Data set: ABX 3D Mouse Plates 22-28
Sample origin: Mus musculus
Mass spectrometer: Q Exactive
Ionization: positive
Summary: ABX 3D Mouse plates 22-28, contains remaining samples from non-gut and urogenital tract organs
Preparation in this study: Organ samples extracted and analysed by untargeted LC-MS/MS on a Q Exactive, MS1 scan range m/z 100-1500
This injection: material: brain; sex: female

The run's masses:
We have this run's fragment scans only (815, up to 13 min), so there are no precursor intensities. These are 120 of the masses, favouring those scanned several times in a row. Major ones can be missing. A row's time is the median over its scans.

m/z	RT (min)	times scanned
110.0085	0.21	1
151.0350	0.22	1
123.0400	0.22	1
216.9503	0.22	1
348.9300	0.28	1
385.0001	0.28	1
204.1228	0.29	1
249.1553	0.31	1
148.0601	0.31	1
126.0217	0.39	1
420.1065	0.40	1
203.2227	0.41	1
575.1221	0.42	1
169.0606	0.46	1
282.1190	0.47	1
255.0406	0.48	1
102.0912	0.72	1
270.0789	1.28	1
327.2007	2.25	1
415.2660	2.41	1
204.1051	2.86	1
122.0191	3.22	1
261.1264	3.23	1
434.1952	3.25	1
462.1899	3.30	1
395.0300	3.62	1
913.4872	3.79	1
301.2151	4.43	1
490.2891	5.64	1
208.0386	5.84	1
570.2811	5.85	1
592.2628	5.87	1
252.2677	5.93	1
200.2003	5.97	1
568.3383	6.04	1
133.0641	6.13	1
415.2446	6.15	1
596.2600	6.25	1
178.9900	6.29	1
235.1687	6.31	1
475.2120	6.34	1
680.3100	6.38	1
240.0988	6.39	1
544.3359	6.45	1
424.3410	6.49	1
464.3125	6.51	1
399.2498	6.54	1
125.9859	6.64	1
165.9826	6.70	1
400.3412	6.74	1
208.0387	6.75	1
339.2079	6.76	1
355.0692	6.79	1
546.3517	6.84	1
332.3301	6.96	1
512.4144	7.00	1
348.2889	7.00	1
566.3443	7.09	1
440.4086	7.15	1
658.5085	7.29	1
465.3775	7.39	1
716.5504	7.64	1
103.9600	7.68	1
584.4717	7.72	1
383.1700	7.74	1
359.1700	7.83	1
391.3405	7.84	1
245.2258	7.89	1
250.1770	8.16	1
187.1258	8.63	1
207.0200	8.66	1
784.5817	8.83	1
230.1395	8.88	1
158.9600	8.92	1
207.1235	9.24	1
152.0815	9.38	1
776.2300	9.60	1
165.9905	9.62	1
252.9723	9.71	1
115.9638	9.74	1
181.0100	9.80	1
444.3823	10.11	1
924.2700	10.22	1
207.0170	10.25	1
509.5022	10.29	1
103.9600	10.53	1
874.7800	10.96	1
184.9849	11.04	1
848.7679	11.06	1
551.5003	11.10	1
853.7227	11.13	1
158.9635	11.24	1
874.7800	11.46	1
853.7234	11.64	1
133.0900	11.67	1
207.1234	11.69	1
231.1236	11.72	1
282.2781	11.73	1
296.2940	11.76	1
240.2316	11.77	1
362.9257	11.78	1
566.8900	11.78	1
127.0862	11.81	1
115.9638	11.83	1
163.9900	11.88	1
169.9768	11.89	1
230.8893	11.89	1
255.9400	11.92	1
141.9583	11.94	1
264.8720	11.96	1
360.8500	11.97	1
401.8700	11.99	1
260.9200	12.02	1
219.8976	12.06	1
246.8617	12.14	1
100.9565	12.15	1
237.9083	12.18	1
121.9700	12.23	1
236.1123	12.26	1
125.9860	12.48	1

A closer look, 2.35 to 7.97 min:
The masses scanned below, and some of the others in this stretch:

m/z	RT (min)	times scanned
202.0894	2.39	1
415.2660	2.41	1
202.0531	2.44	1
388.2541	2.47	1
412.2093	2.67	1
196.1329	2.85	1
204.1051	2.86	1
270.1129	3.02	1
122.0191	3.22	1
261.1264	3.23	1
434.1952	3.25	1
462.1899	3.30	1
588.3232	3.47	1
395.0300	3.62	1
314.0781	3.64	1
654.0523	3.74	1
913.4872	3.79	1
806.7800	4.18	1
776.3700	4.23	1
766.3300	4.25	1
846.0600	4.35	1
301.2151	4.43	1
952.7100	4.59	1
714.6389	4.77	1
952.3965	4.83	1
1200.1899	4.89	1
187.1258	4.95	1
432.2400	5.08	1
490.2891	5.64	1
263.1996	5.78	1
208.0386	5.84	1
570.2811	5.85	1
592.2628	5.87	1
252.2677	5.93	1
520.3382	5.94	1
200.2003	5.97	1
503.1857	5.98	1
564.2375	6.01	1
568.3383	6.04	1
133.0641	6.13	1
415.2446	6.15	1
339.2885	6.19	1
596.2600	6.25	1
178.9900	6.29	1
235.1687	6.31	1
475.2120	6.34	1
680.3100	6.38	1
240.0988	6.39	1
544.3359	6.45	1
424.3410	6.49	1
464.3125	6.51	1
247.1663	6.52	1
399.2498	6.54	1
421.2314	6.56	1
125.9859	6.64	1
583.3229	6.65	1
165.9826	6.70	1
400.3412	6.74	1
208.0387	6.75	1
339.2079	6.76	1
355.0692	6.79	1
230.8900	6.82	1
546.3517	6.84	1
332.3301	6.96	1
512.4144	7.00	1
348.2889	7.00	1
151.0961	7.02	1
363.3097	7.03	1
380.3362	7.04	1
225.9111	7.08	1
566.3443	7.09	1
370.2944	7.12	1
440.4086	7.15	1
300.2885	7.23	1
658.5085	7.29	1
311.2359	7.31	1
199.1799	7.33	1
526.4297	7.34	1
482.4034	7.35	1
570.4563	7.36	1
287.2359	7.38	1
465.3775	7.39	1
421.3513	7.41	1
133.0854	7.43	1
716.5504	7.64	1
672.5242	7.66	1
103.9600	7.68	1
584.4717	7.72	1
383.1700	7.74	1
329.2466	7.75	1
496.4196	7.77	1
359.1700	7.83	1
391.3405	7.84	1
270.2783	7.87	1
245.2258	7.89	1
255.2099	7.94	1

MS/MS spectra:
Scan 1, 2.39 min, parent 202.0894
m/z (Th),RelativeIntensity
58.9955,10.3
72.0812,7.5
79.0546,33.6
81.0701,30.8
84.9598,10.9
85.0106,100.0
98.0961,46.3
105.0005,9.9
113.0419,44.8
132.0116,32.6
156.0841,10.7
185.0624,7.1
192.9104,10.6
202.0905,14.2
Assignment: Ion C9H16NO2S+, likely [M+H]+ of C9H15NO2S; structure open. Class: Carboxylic acids and derivatives.
Fragment ions:
58.9955 C2H3S+ (loss of C7H13NO2)
72.0812 C4H10N+ (loss of C5H6O2S)
79.0546 C6H7+ (loss of C3H9NO2S)
81.0701 C6H9+ (loss of C3H7NO2S)
85.0106 C4H5S+ (loss of C5H11NO2)
98.0961 C6H12N+ (loss of C3H4O2S)
105.0005 C3H5O2S+ (loss of C6H11N)
113.0419 C6H9S+ (loss of C3H7NO2)
132.0116 C4H6NO2S+ (loss of C5H10)
156.0841 C8H14NS+ (loss of CH2O2)
185.0624 C9H13O2S+ (loss of NH3)
202.0905 precursor
Candidates for C9H15NO2S [M+H]+, with the chance of each:
C=CCCCC1NC(C(=O)O)CS1 (in silico), p=14%
not listed, p=86%

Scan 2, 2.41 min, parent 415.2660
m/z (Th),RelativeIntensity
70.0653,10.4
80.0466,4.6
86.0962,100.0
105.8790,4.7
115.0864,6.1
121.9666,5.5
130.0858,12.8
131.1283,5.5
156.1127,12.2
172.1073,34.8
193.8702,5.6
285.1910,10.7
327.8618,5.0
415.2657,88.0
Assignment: Ion C18H35N6O5+, likely [M+H]+ of C18H34N6O5; structure open. Class: Polypeptides.
Fragment ions:
70.0653 C4H8N+
86.0962 C5H12N+
115.0864 C5H11N2O+
130.0858 C6H12NO2+
131.1283 C5H15N4+
156.1127 C7H14N3O+
172.1073 C7H14N3O2+
285.1910 C13H25N4O3+ (loss of C5H10N2O2)
415.2657 precursor

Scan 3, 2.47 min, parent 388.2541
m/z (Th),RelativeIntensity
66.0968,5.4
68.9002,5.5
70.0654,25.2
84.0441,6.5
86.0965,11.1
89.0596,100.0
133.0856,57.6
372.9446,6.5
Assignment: Ion formula C16H38NO9+; adduct and structure open.
Fragment ions:
89.0596 C4H9O2+
133.0856 C6H13O3+

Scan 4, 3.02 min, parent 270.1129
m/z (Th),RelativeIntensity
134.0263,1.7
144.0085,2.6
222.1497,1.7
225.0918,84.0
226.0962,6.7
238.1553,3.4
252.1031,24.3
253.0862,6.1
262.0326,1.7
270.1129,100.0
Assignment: Ion C11H21NNaO3S+, likely [M+Na]+ of C11H21NO3S; structure open. This ion alone may not settle the call.
Fragment ions:
225.0918 C10H18NaO2S+ (loss of CH3NO)
252.1031 C11H19NNaO2S+ (loss of H2O)
253.0862 C11H18NaO3S+ (loss of NH3)
270.1129 precursor

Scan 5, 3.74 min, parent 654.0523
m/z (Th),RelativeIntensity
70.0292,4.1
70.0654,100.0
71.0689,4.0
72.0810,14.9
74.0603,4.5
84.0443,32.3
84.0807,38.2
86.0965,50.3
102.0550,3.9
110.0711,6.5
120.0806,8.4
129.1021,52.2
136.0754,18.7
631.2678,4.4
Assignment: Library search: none. No formula scored well. Low-mass fragments fit 136.0754 C8H10NO+, 129.1021 C6H13N2O+, 120.0806 C8H10N+, 110.0711 C5H8N3+, 86.0965 C5H12N+, 84.0807 C5H10N+, 84.0443 C4H6NO+, 72.0810 C4H10N+, 70.0654 C4H8N+. Often a marker: 136.0754 (tyrosine immonium), 86.0965 (leucine or isoleucine immonium), 84.0807 (lysine or pipecolate immonium); isomers are possible.

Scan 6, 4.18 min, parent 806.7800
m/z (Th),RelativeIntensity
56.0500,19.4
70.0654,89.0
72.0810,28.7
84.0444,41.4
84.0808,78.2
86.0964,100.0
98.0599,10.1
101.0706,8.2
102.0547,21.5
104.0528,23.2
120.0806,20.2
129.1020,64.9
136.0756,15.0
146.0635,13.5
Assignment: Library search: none. No formula scored well. Low-mass fragments fit 136.0756 C8H10NO+, 129.1020 C6H13N2O+, 120.0806 C8H10N+, 102.0547 C4H8NO2+, 101.0706 C4H9N2O+, 98.0599 C5H8NO+, 86.0964 C5H12N+, 84.0808 C5H10N+, 84.0444 C4H6NO+, 72.0810 C4H10N+, 70.0654 C4H8N+, 56.0500 C3H6N+. Often a marker: 136.0756 (tyrosine immonium), 120.0806 (phenylalanine immonium), 86.0964 (leucine or isoleucine immonium); isomers are possible.

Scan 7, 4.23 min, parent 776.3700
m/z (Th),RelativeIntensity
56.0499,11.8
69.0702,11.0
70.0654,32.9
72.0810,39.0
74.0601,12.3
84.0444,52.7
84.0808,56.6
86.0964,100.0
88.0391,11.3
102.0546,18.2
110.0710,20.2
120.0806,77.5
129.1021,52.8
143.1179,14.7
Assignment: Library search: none. No formula scored well. Low-mass fragments fit 143.1179 C7H15N2O+, 129.1021 C6H13N2O+, 120.0806 C8H10N+, 110.0710 C5H8N3+, 102.0546 C4H8NO2+, 88.0391 C3H6NO2+, 86.0964 C5H12N+, 84.0808 C5H10N+, 84.0444 C4H6NO+, 74.0601 C3H8NO+, 72.0810 C4H10N+, 70.0654 C4H8N+, 69.0702 C5H9+, 56.0499 C3H6N+. Often a marker: 120.0806 (phenylalanine immonium), 110.0710 (histidine immonium), 86.0964 (leucine or isoleucine immonium); isomers are possible.

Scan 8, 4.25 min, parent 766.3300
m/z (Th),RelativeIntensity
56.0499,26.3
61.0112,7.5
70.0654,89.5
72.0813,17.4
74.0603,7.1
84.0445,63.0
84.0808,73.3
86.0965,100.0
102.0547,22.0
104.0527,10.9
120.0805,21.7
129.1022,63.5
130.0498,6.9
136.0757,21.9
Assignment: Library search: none. No formula scored well. Low-mass fragments fit 136.0757 C8H10NO+, 130.0498 C5H8NO3+, 129.1022 C6H13N2O+, 120.0805 C8H10N+, 102.0547 C4H8NO2+, 86.0965 C5H12N+, 84.0808 C5H10N+, 84.0445 C4H6NO+, 74.0603 C3H8NO+, 70.0654 C4H8N+, 56.0499 C3H6N+. Often a marker: 136.0757 (tyrosine immonium), 120.0805 (phenylalanine immonium), 86.0965 (leucine or isoleucine immonium); isomers are possible.

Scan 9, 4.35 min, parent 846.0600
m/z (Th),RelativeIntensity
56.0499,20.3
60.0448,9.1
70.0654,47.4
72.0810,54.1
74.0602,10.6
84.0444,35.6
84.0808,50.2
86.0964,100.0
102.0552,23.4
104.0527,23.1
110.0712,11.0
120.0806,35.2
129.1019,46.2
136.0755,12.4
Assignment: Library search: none. No formula scored well. Low-mass fragments fit 136.0755 C8H10NO+, 129.1019 C6H13N2O+, 120.0806 C8H10N+, 110.0712 C5H8N3+, 102.0552 C4H8NO2+, 86.0964 C5H12N+, 84.0808 C5H10N+, 84.0444 C4H6NO+, 74.0602 C3H8NO+, 72.0810 C4H10N+, 70.0654 C4H8N+, 60.0448 C2H6NO+, 56.0499 C3H6N+. Often a marker: 120.0806 (phenylalanine immonium), 86.0964 (leucine or isoleucine immonium), 84.0808 (lysine or pipecolate immonium); isomers are possible.

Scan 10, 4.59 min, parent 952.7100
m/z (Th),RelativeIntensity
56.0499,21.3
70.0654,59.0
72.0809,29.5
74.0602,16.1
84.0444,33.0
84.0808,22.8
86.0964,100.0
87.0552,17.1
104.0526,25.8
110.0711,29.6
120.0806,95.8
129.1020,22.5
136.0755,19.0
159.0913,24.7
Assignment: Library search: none. No formula scored well. Low-mass fragments fit 159.0913 C10H11N2+, 136.0755 C8H10NO+, 129.1020 C6H13N2O+, 120.0806 C8H10N+, 110.0711 C5H8N3+, 87.0552 C3H7N2O+, 86.0964 C5H12N+, 84.0808 C5H10N+, 84.0444 C4H6NO+, 74.0602 C3H8NO+, 72.0809 C4H10N+, 70.0654 C4H8N+, 56.0499 C3H6N+. Often a marker: 159.0913 (tryptophan immonium), 136.0755 (tyrosine immonium), 120.0806 (phenylalanine immonium); isomers are possible.

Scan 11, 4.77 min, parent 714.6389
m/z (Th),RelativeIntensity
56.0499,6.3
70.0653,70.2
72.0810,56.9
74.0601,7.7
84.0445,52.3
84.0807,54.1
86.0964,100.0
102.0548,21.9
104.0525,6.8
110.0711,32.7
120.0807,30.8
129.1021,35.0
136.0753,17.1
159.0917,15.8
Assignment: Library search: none. No formula scored well. Low-mass fragments fit 159.0917 C10H11N2+, 136.0753 C8H10NO+, 129.1021 C6H13N2O+, 120.0807 C8H10N+, 110.0711 C5H8N3+, 102.0548 C4H8NO2+, 86.0964 C5H12N+, 84.0807 C5H10N+, 84.0445 C4H6NO+, 74.0601 C3H8NO+, 72.0810 C4H10N+, 70.0653 C4H8N+, 56.0499 C3H6N+. Often a marker: 159.0917 (tryptophan immonium), 136.0753 (tyrosine immonium), 120.0807 (phenylalanine immonium); isomers are possible.

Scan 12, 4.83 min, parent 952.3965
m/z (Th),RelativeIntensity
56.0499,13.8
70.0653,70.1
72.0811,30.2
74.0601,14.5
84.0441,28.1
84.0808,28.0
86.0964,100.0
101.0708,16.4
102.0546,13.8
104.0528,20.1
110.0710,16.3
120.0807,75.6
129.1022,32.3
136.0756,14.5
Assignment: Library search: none. No formula scored well. Low-mass fragments fit 136.0756 C8H10NO+, 129.1022 C6H13N2O+, 120.0807 C8H10N+, 110.0710 C5H8N3+, 102.0546 C4H8NO2+, 101.0708 C4H9N2O+, 86.0964 C5H12N+, 84.0808 C5H10N+, 84.0441 C4H6NO+, 74.0601 C3H8NO+, 72.0811 C4H10N+, 70.0653 C4H8N+, 56.0499 C3H6N+. Often a marker: 120.0807 (phenylalanine immonium), 110.0710 (histidine immonium), 86.0964 (leucine or isoleucine immonium); isomers are possible.

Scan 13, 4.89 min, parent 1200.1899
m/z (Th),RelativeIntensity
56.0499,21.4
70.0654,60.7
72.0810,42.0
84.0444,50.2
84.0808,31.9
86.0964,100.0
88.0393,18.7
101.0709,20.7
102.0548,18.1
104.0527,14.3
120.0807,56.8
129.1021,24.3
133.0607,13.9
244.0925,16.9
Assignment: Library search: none. No formula scored well. Low-mass fragments fit 129.1021 C6H13N2O+, 120.0807 C8H10N+, 102.0548 C4H8NO2+, 101.0709 C4H9N2O+, 88.0393 C3H6NO2+, 86.0964 C5H12N+, 84.0808 C5H10N+, 84.0444 C4H6NO+, 72.0810 C4H10N+, 70.0654 C4H8N+, 56.0499 C3H6N+. Often a marker: 120.0807 (phenylalanine immonium), 86.0964 (leucine or isoleucine immonium), 84.0808 (lysine or pipecolate immonium); isomers are possible.

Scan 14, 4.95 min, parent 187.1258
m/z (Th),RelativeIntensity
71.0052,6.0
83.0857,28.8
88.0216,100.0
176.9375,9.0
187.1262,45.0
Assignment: Ion C9H19N2S+, likely [M+H]+ of C9H18N2S; structure open.
Fragment ions:
83.0857 C6H11+ (loss of C3H8N2S)
88.0216 C3H6NS+ (loss of C6H13N)
187.1262 precursor
Candidates for C9H18N2S [M+H]+, with the chance of each:
3-cyclohexyl-1,1-dimethylthiourea, CN(C)C(=S)NC1CCCCC1, p=22%
3-butyl-2,3,6,7-tetrahydro-1,4-thiazepin-5-amine, CCCCC1CSCCC(N)=N1, p=3%
not listed, p=75%

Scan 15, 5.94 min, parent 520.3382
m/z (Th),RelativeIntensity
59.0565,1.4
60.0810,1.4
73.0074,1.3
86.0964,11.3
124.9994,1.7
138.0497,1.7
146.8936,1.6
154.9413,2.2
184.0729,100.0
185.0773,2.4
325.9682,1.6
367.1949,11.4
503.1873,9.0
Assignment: Probably LPC 18:2, C26H50NO7P, as [M+H]+.
Fragment ions:
86.0964 C5H12N+
184.0729 C5H15NO4P+

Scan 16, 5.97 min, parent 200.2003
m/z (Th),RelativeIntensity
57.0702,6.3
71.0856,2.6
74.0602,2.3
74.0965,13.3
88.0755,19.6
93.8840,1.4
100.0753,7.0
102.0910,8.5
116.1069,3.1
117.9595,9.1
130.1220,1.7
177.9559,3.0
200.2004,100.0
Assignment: Ion C12H26NO+, likely [M+H]+ of C12H25NO; structure open. Class: Fatty Acyls.
Fragment ions:
57.0702 C4H9+ (loss of C8H17NO)
71.0856 C5H11+ (loss of C7H15NO)
74.0602 C3H8NO+ (loss of C9H18)
74.0965 C4H12N+ (loss of C8H14O)
88.0755 C4H10NO+ (loss of C8H16)
100.0753 C5H10NO+ (loss of C7H16)
102.0910 C5H12NO+ (loss of C7H14)
116.1069 C6H14NO+ (loss of C6H12)
130.1220 C7H16NO+ (loss of C5H10)
200.2004 precursor
Candidates for C12H25NO [M+H]+, with the chance of each:
N,N-diethyloctanamide, CCCCCCCC(=O)N(CC)CC, p=9%
Dodecanamide, CCCCCCCCCCCC(N)=O, p=7%
not listed, p=84%

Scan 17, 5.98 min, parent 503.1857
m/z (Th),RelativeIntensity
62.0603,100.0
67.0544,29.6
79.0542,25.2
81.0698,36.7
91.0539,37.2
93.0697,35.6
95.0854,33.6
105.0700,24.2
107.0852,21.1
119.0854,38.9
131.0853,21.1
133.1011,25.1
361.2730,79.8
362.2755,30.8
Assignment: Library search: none. No formula scored well. Low-mass fragments fit 133.1011 C10H13+, 131.0853 C10H11+, 119.0854 C9H11+, 107.0852 C8H11+, 105.0700 C8H9+, 95.0854 C7H11+, 93.0697 C7H9+, 91.0539 C7H7+, 81.0698 C6H9+, 79.0542 C6H7+, 67.0544 C5H7+, 62.0603 C2H8NO+. Often a marker: 91.0539 (benzyl or tropylium); isomers are possible.

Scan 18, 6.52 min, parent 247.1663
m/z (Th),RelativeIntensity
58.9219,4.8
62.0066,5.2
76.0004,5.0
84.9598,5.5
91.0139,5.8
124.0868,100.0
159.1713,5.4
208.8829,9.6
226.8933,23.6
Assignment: Best ion formula, uncertain: C12H19N6+. A better scan would help confirm this.
Fragment ions:
124.0868 C6H10N3+ (loss of C6H9N3)

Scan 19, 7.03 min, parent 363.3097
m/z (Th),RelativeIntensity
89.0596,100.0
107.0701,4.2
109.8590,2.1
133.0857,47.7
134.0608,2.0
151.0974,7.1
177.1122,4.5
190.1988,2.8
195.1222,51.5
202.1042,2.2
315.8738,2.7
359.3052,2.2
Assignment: Ion C20H43O5+, likely [M+H]+ of C20H42O5; structure open.
Fragment ions:
107.0701 C4H11O3+
195.1222 C8H19O5+ (loss of C12H24)

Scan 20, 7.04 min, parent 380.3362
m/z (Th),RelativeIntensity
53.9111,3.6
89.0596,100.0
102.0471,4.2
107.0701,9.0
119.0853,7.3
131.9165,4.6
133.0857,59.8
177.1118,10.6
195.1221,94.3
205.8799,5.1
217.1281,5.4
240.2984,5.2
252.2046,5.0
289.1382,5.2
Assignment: Appears at about the same time as scan 19, and together they fit one molecule, C20H42O5, as [M+H]+ there and [M+NH4]+ here. [M+NH4]+ of C20H42O5; a weak lead is 3,6,9,12-Tetraoxatetracosan-1-ol, CCCCCCCCCCCCOCCOCCOCCOCCO or something close to it.
Fragment ions:
107.0701 C4H11O3+
119.0853 C9H11+
195.1221 C8H19O5+ (loss of C12H27N)

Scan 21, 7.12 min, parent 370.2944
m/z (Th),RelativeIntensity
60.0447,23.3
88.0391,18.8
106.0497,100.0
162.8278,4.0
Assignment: Ion formula C21H40NO4+; adduct and structure open.
Fragment ions:
60.0447 C2H6NO+
88.0391 C3H6NO2+
106.0497 C3H8NO3+

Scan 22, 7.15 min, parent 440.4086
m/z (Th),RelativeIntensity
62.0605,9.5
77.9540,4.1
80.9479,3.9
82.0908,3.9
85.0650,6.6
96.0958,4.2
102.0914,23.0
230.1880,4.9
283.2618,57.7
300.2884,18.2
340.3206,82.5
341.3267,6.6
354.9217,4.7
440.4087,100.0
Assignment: Ion C27H54NO3+, likely [M+H]+ of C27H53NO3; structure open.
Fragment ions:
62.0605 C2H8NO+
85.0650 C5H9O+
102.0914 C5H12NO+
283.2618 C18H35O2+ (loss of C9H19NO)
300.2884 C18H38NO2+ (loss of C9H16O)
340.3206 C21H42NO2+ (loss of C6H12O)
440.4087 precursor
Candidates for C27H53NO3 [M+H]+, with the chance of each:
CCCCCCCCCCCCCCCC(=O)OCCN1C(C)(C)CC(O)CC1(C)C (in silico), p=20%
not listed, p=80%

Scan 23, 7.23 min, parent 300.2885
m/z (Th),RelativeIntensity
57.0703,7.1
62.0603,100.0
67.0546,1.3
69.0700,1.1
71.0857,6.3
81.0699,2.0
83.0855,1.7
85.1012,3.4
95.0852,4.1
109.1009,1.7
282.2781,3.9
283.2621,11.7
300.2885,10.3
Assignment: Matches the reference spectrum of Palmitoylethanolamide. Formula C18H37NO2, ion [M+H]+, structure CCCCCCCCCCCCCCCC(=O)NCCO. Chain, branch and double-bond positions are not determined. Class: Organic acids and derivatives / Carboximidic acids and derivatives.
Fragment ions:
57.0703 C4H9+
62.0603 C2H8NO+
67.0546 C5H7+
69.0700 C5H9+
71.0857 C5H11+
81.0699 C6H9+
83.0855 C6H11+
85.1012 C6H13+
95.0852 C7H11+
109.1009 C8H13+
282.2781 C18H36NO+ (loss of H2O)
283.2621 C18H35O2+ (loss of NH3)
300.2885 precursor

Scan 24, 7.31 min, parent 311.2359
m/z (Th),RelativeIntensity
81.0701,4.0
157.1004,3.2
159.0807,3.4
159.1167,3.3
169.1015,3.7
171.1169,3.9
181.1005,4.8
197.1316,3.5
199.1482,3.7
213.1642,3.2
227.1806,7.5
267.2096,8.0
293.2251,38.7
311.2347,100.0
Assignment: Ion formula C22H31O+; adduct and structure open.
Fragment ions:
81.0701 C6H9+
157.1004 C12H13+ (loss of C10H18O)
159.0807 C11H11O+ (loss of C11H20)
159.1167 C12H15+ (loss of C10H16O)
169.1015 C13H13+ (loss of C9H18O)
171.1169 C13H15+ (loss of C9H16O)
181.1005 C14H13+ (loss of C8H18O)
197.1316 C15H17+ (loss of C7H14O)
199.1482 C15H19+ (loss of C7H12O)
213.1642 C16H21+ (loss of C6H10O)
267.2096 C20H27+ (loss of C2H4O)
293.2251 C22H29+ (loss of H2O)
311.2347 precursor

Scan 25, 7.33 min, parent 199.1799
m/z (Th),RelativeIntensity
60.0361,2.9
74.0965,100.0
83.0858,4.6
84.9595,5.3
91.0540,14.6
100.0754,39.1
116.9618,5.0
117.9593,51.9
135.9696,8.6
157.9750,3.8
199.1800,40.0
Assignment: Ion C11H23N2O+, likely [M+H]+ of C11H22N2O; structure open. Class: Organic carbonic acids and derivatives.
Fragment ions:
74.0965 C4H12N+ (loss of C7H11NO)
83.0858 C6H11+ (loss of C5H12N2O)
91.0540 C7H7+
100.0754 C5H10NO+ (loss of C6H13N)
199.1800 precursor
Candidates for C11H22N2O [M+H]+, with the chance of each:
3-cyclohexyl-1,1-diethylurea, CCN(CC)C(=O)NC1CCCCC1, p=38%
not listed, p=62%

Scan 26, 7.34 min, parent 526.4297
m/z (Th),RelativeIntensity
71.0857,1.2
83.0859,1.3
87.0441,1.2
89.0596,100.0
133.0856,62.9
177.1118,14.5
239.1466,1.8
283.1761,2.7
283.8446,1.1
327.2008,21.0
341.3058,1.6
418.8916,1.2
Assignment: Ion C27H60NO8+, likely [M+NH4]+ of C27H56O8; structure open. Class: Organooxygen compounds.
Fragment ions:
327.2008 C14H31O8+ (loss of C13H29N)
Candidates for C27H56O8 [M+NH4]+, with the chance of each:
CCCCCCCCCCCCCOCCOCCOCCOCCOCCOCCOCCO, p=19%
CCCCCCCCCCCC(C)OCCOCCOCCOCCOCCOCCOCCO (in silico), p=10%
not listed, p=71%

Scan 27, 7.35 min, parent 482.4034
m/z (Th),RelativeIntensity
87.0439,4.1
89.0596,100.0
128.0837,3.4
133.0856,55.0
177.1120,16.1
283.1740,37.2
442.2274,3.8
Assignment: Ion C25H56NO7+, likely [M+NH4]+ of C25H52O7; structure open. Class: Organooxygen compounds.
Fragment ions:
87.0439 C4H7O2+
283.1740 C12H27O7+ (loss of C13H29N)
Candidates for C25H52O7 [M+NH4]+, with the chance of each:
CCCCCCCCCCCCCOCCOCCOCCOCCOCCOCCO, p=28%
CCCCCCCCCCCC(C)OCCOCCOCCOCCOCCOCCO (in silico), p=6%
not listed, p=66%

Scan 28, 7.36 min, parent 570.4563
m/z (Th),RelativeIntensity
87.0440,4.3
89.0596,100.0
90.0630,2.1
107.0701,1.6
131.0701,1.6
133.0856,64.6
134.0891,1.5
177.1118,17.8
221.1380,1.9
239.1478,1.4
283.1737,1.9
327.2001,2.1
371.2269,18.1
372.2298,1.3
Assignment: Ion C29H64NO9+, likely [M+NH4]+ of C29H60O9; structure open.
Fragment ions:
87.0440 C4H7O2+
89.0596 C4H9O2+
133.0856 C6H13O3+
177.1118 C8H17O4+
371.2269 C16H35O9+ (loss of C13H29N)
Candidates for C29H60O9 [M+NH4]+, with the chance of each:
CCCCCCCCCCCC(C)OCCOCCOCCOCCOCCOCCOCCOCCO, p=26%
CCCCCCCCCCCCCOCCOCCOCCOCCOCCOCCOCCOCCO, p=14%
CCCCCCCCCCC(CC)OCCOCCOCCOCCOCCOCCOCCOCCO (in silico), p=4%
CCCCCCC(CCCCCC)OCCOCCOCCOCCOCCOCCOCCOCCO (in silico), p=3%
not listed, p=53%

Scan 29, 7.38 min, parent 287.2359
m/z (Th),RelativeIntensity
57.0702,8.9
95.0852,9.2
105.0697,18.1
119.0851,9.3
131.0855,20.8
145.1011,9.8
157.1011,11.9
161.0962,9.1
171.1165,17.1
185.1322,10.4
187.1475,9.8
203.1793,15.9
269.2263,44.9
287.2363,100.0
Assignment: Ion formula C20H31O+; adduct and structure open.
Fragment ions:
57.0702 C4H9+
95.0852 C7H11+ (loss of C13H20O)
105.0697 C8H9+ (loss of C12H22O)
119.0851 C9H11+ (loss of C11H20O)
131.0855 C10H11+ (loss of C10H20O)
145.1011 C11H13+ (loss of C9H18O)
157.1011 C12H13+ (loss of C8H18O)
161.0962 C11H13O+ (loss of C9H18)
171.1165 C13H15+ (loss of C7H16O)
185.1322 C14H17+ (loss of C6H14O)
187.1475 C14H19+ (loss of C6H12O)
203.1793 C15H23+ (loss of C5H8O)
269.2263 C20H29+ (loss of H2O)
287.2363 precursor

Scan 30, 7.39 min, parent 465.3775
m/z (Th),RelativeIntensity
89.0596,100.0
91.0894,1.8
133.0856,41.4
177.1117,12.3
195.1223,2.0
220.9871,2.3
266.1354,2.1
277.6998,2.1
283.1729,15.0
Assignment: Elutes with scan 27, and the two masses fit one molecule, C25H52O7, as [M+NH4]+ there and [M+H]+ here. That would make the ion C25H53O7+.
Candidates for C25H52O7 [M+H]+, with the chance of each:
CCCCCCCCCCCCCOCCOCCOCCOCCOCCOCCO, p=18%
CCCCCCCCCCCC(C)OCCOCCOCCOCCOCCOCCO (in silico), p=9%
not listed, p=73%

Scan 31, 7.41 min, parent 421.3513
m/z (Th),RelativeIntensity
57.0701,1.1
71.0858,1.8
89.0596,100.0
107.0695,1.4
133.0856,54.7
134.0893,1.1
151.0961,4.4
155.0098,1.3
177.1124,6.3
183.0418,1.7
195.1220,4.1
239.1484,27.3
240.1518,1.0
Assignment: Ion C23H49O6+, likely [M+H]+ of C23H48O6; structure open. Class: Organooxygen compounds.
Fragment ions:
151.0961 C6H15O4+
195.1220 C8H19O5+
239.1484 C10H23O6+ (loss of C13H26)
Candidates for C23H48O6 [M+H]+, with the chance of each:
2-[2-[2-[2-(2-tridecoxyethoxy)ethoxy]ethoxy]ethoxy]ethanol, CCCCCCCCCCCCCOCCOCCOCCOCCOCCO, p=16%
CCCCCCCCCCCC(C)OCCOCCOCCOCCOCCO (in silico), p=8%
not listed, p=76%

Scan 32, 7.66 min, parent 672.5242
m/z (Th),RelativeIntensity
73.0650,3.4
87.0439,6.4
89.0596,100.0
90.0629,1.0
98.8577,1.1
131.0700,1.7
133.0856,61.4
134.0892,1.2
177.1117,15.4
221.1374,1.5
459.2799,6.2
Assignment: Ion C34H74NO11+, likely [M+NH4]+ of C34H70O11; structure open. Class: Organooxygen compounds.
Fragment ions:
87.0439 C4H7O2+
89.0596 C4H9O2+
133.0856 C6H13O3+
177.1117 C8H17O4+
459.2799 C20H43O11+
Candidates for C34H70O11 [M+NH4]+, with the chance of each:
CCCCCCCCCCCCCCOCCOCCOCCOCCOCCOCCOCCOCCOCCOCCO, p=28%
CCCCCCCCCCCCC(C)OCCOCCOCCOCCOCCOCCOCCOCCOCCOCCO (in silico), p=5%
not listed, p=67%

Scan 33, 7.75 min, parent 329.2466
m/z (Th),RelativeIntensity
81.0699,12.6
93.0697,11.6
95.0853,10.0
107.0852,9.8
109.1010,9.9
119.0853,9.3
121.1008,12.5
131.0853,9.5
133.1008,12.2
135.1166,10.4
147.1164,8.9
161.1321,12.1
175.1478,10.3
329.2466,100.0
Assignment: Ion formula C22H33O2+; adduct and structure open.
Fragment ions:
81.0699 C6H9+
93.0697 C7H9+
95.0853 C7H11+
107.0852 C8H11+
109.1010 C8H13+
119.0853 C9H11+
121.1008 C9H13+
131.0853 C10H11+ (loss of C12H22O2)
133.1008 C10H13+ (loss of C12H20O2)
135.1166 C10H15+ (loss of C12H18O2)
147.1164 C11H15+ (loss of C11H18O2)
161.1321 C12H17+ (loss of C10H16O2)
175.1478 C13H19+ (loss of C9H14O2)
329.2466 precursor

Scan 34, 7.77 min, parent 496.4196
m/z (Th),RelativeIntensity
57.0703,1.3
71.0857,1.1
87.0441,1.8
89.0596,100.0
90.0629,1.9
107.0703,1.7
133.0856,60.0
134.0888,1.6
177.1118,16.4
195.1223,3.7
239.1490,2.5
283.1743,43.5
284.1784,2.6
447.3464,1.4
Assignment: Ion C26H58NO7+, likely [M+NH4]+ of C26H54O7; structure open. Class: Organooxygen compounds.
Fragment ions:
283.1743 C12H27O7+

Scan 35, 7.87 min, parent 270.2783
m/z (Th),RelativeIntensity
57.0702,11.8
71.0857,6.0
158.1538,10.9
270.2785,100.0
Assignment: Ion C17H36NO+, likely [M+H]+ of C17H35NO; structure open.
Fragment ions:
57.0702 C4H9+
71.0857 C5H11+ (loss of C12H25NO)
158.1538 C9H20NO+ (loss of C8H16)
270.2785 precursor
Candidates for C17H35NO [M+H]+, with the chance of each:
N,N-bis(2-ethylhexyl)formamide, CCCCC(CC)CN(C=O)CC(CC)CCCC, p=28%
N,N-dioctylformamide, CCCCCCCCN(C=O)CCCCCCCC, p=6%
N-octylnonanamide, CCCCCCCCNC(=O)CCCCCCCC, p=4%
not listed, p=62%

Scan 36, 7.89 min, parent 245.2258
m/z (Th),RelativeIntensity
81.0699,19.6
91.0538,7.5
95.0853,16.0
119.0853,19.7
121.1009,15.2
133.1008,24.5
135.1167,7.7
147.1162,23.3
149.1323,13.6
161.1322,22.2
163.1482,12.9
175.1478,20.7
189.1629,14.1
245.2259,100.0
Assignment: Ion formula C18H29+; adduct and structure open.
Fragment ions:
81.0699 C6H9+ (loss of C12H20)
91.0538 C7H7+ (loss of C11H22)
95.0853 C7H11+ (loss of C11H18)
119.0853 C9H11+ (loss of C9H18)
121.1009 C9H13+ (loss of C9H16)
133.1008 C10H13+ (loss of C8H16)
135.1167 C10H15+ (loss of C8H14)
147.1162 C11H15+ (loss of C7H14)
149.1323 C11H17+ (loss of C7H12)
161.1322 C12H17+ (loss of C6H12)
163.1482 C12H19+ (loss of C6H10)
175.1478 C13H19+ (loss of C5H10)
189.1629 C14H21+ (loss of C4H8)
245.2259 precursor

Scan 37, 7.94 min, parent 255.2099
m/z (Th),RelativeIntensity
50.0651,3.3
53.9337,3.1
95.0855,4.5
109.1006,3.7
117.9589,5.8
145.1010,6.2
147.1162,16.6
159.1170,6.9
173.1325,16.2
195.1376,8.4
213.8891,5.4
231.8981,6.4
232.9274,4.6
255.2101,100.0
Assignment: Best ion formula, uncertain: C19H27+.
Fragment ions:
95.0855 C7H11+ (loss of C12H16)
109.1006 C8H13+ (loss of C11H14)
145.1010 C11H13+ (loss of C8H14)
147.1162 C11H15+ (loss of C8H12)
159.1170 C12H15+ (loss of C7H12)
173.1325 C13H17+ (loss of C6H10)
255.2101 precursor

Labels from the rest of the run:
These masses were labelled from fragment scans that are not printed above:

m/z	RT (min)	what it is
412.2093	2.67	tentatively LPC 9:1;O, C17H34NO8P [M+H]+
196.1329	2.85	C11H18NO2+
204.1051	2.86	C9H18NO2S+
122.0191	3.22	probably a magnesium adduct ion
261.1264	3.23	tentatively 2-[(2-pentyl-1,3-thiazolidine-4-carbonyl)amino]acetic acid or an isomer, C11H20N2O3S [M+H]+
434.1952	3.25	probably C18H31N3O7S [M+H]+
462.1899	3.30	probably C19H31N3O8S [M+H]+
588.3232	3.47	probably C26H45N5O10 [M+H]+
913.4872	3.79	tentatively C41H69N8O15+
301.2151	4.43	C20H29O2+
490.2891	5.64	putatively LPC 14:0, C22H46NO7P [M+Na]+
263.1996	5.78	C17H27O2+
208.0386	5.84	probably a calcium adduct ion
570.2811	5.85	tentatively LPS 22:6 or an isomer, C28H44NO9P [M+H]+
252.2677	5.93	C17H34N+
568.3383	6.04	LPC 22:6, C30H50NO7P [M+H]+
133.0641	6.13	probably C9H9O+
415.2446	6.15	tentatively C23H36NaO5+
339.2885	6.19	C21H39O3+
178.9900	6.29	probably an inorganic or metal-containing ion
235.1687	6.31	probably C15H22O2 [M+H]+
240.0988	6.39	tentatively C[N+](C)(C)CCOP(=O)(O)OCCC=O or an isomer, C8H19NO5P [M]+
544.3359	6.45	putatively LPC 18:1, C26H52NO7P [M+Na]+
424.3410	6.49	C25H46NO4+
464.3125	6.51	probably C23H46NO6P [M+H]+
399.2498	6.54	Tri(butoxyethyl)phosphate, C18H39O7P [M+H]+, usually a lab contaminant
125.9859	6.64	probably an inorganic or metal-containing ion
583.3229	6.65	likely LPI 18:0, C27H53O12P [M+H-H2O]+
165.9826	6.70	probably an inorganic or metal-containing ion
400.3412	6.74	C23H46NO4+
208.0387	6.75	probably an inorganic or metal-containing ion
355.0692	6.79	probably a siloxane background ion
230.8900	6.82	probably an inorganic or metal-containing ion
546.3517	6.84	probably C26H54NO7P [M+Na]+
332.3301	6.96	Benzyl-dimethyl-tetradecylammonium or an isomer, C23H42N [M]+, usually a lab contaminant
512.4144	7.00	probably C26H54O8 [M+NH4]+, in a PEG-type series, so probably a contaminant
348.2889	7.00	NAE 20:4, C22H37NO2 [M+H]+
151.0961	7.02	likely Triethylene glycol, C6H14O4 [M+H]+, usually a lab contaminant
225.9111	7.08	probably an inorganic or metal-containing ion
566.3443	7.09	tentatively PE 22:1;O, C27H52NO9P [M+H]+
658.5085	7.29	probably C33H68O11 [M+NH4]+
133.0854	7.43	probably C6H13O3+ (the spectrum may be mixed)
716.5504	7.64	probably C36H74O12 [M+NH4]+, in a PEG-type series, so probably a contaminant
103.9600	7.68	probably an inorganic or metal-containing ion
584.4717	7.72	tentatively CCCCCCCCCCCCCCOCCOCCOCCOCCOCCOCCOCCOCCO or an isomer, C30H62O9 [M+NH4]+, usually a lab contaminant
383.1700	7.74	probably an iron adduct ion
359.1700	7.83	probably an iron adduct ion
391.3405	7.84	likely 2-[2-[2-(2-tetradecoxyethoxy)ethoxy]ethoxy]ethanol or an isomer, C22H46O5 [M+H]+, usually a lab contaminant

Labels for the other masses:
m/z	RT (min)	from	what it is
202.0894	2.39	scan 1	probably C9H15NO2S [M+H]+
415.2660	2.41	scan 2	probably C18H34N6O5 [M+H]+
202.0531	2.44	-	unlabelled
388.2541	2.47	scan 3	C16H38NO9+
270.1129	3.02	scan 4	probably C11H21NO3S [M+Na]+
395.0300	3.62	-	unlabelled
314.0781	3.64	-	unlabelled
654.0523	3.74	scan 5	unlabelled
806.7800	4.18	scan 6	unlabelled
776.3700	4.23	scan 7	unlabelled
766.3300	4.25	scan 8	unlabelled
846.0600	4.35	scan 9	unlabelled
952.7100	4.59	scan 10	unlabelled
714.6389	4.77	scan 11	unlabelled
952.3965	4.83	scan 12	unlabelled
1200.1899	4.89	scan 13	unlabelled
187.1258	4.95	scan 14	probably C9H18N2S [M+H]+
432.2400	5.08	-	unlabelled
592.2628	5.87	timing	probably [M+Na]+ of the molecule that gives 570.2811 (tentatively LPS 22:6 or an isomer)
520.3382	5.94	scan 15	likely LPC 18:2, C26H50NO7P [M+H]+
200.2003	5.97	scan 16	probably C12H25NO [M+H]+
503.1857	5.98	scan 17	unlabelled
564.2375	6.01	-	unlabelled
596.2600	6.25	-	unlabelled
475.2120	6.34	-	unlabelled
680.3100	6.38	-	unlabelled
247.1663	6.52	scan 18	tentatively C12H19N6+
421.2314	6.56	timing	probably [M+Na]+ of the molecule that gives 399.2498 (Tri(butoxyethyl)phosphate), usually a lab contaminant
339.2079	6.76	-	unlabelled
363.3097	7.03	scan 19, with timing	probably [M+H]+ of the molecule that gives 380.3362 (tentatively 3,6,9,12-Tetraoxatetracosan-1-ol or an isomer), usually a lab contaminant
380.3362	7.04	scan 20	tentatively 3,6,9,12-Tetraoxatetracosan-1-ol or an isomer, C20H42O5 [M+NH4]+, usually a lab contaminant
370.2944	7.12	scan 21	C21H40NO4+
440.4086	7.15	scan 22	probably C27H53NO3 [M+H]+
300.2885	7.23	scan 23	putatively Palmitoylethanolamide or an isomer, C18H37NO2 [M+H]+
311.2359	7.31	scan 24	C22H31O+
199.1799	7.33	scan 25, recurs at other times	probably C11H22N2O [M+H]+ (perhaps background, or a peak's tail)
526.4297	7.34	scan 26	probably C27H56O8 [M+NH4]+
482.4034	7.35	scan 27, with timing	probably [M+NH4]+ of the molecule that gives 465.3775 (C25H52O7)
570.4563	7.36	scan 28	probably C29H60O9 [M+NH4]+
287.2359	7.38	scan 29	C20H31O+
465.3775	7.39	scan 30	probably C25H52O7 [M+H]+
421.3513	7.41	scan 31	probably C23H48O6 [M+H]+
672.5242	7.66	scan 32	probably C34H70O11 [M+NH4]+, in a PEG-type series, so probably a contaminant
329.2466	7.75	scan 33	C22H33O2+
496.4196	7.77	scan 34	probably C26H54O7 [M+NH4]+, in a PEG-type series, so probably a contaminant
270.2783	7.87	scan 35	probably C17H35NO [M+H]+
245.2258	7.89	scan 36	C18H29+
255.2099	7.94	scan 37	tentatively C19H27+

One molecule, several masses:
- At 5.85 min, 2 masses probably come from one molecule, tentatively LPS 22:6 or an isomer (C28H44NO9P): 570.2811 [M+H]+ and 592.2628 [M+Na]+.
- At 6.54 min, 2 masses probably come from one molecule, Tri(butoxyethyl)phosphate (C18H39O7P), usually a lab contaminant: 399.2498 [M+H]+ and 421.2314 [M+Na]+.
- At 7.04 min, 2 masses probably come from one molecule, tentatively 3,6,9,12-Tetraoxatetracosan-1-ol or an isomer (C20H42O5), usually a lab contaminant: 380.3362 [M+NH4]+ and 363.3097 [M+H]+.
- At 7.39 min, 2 masses probably come from one molecule, C25H52O7: 465.3775 [M+H]+ and 482.4034 [M+NH4]+.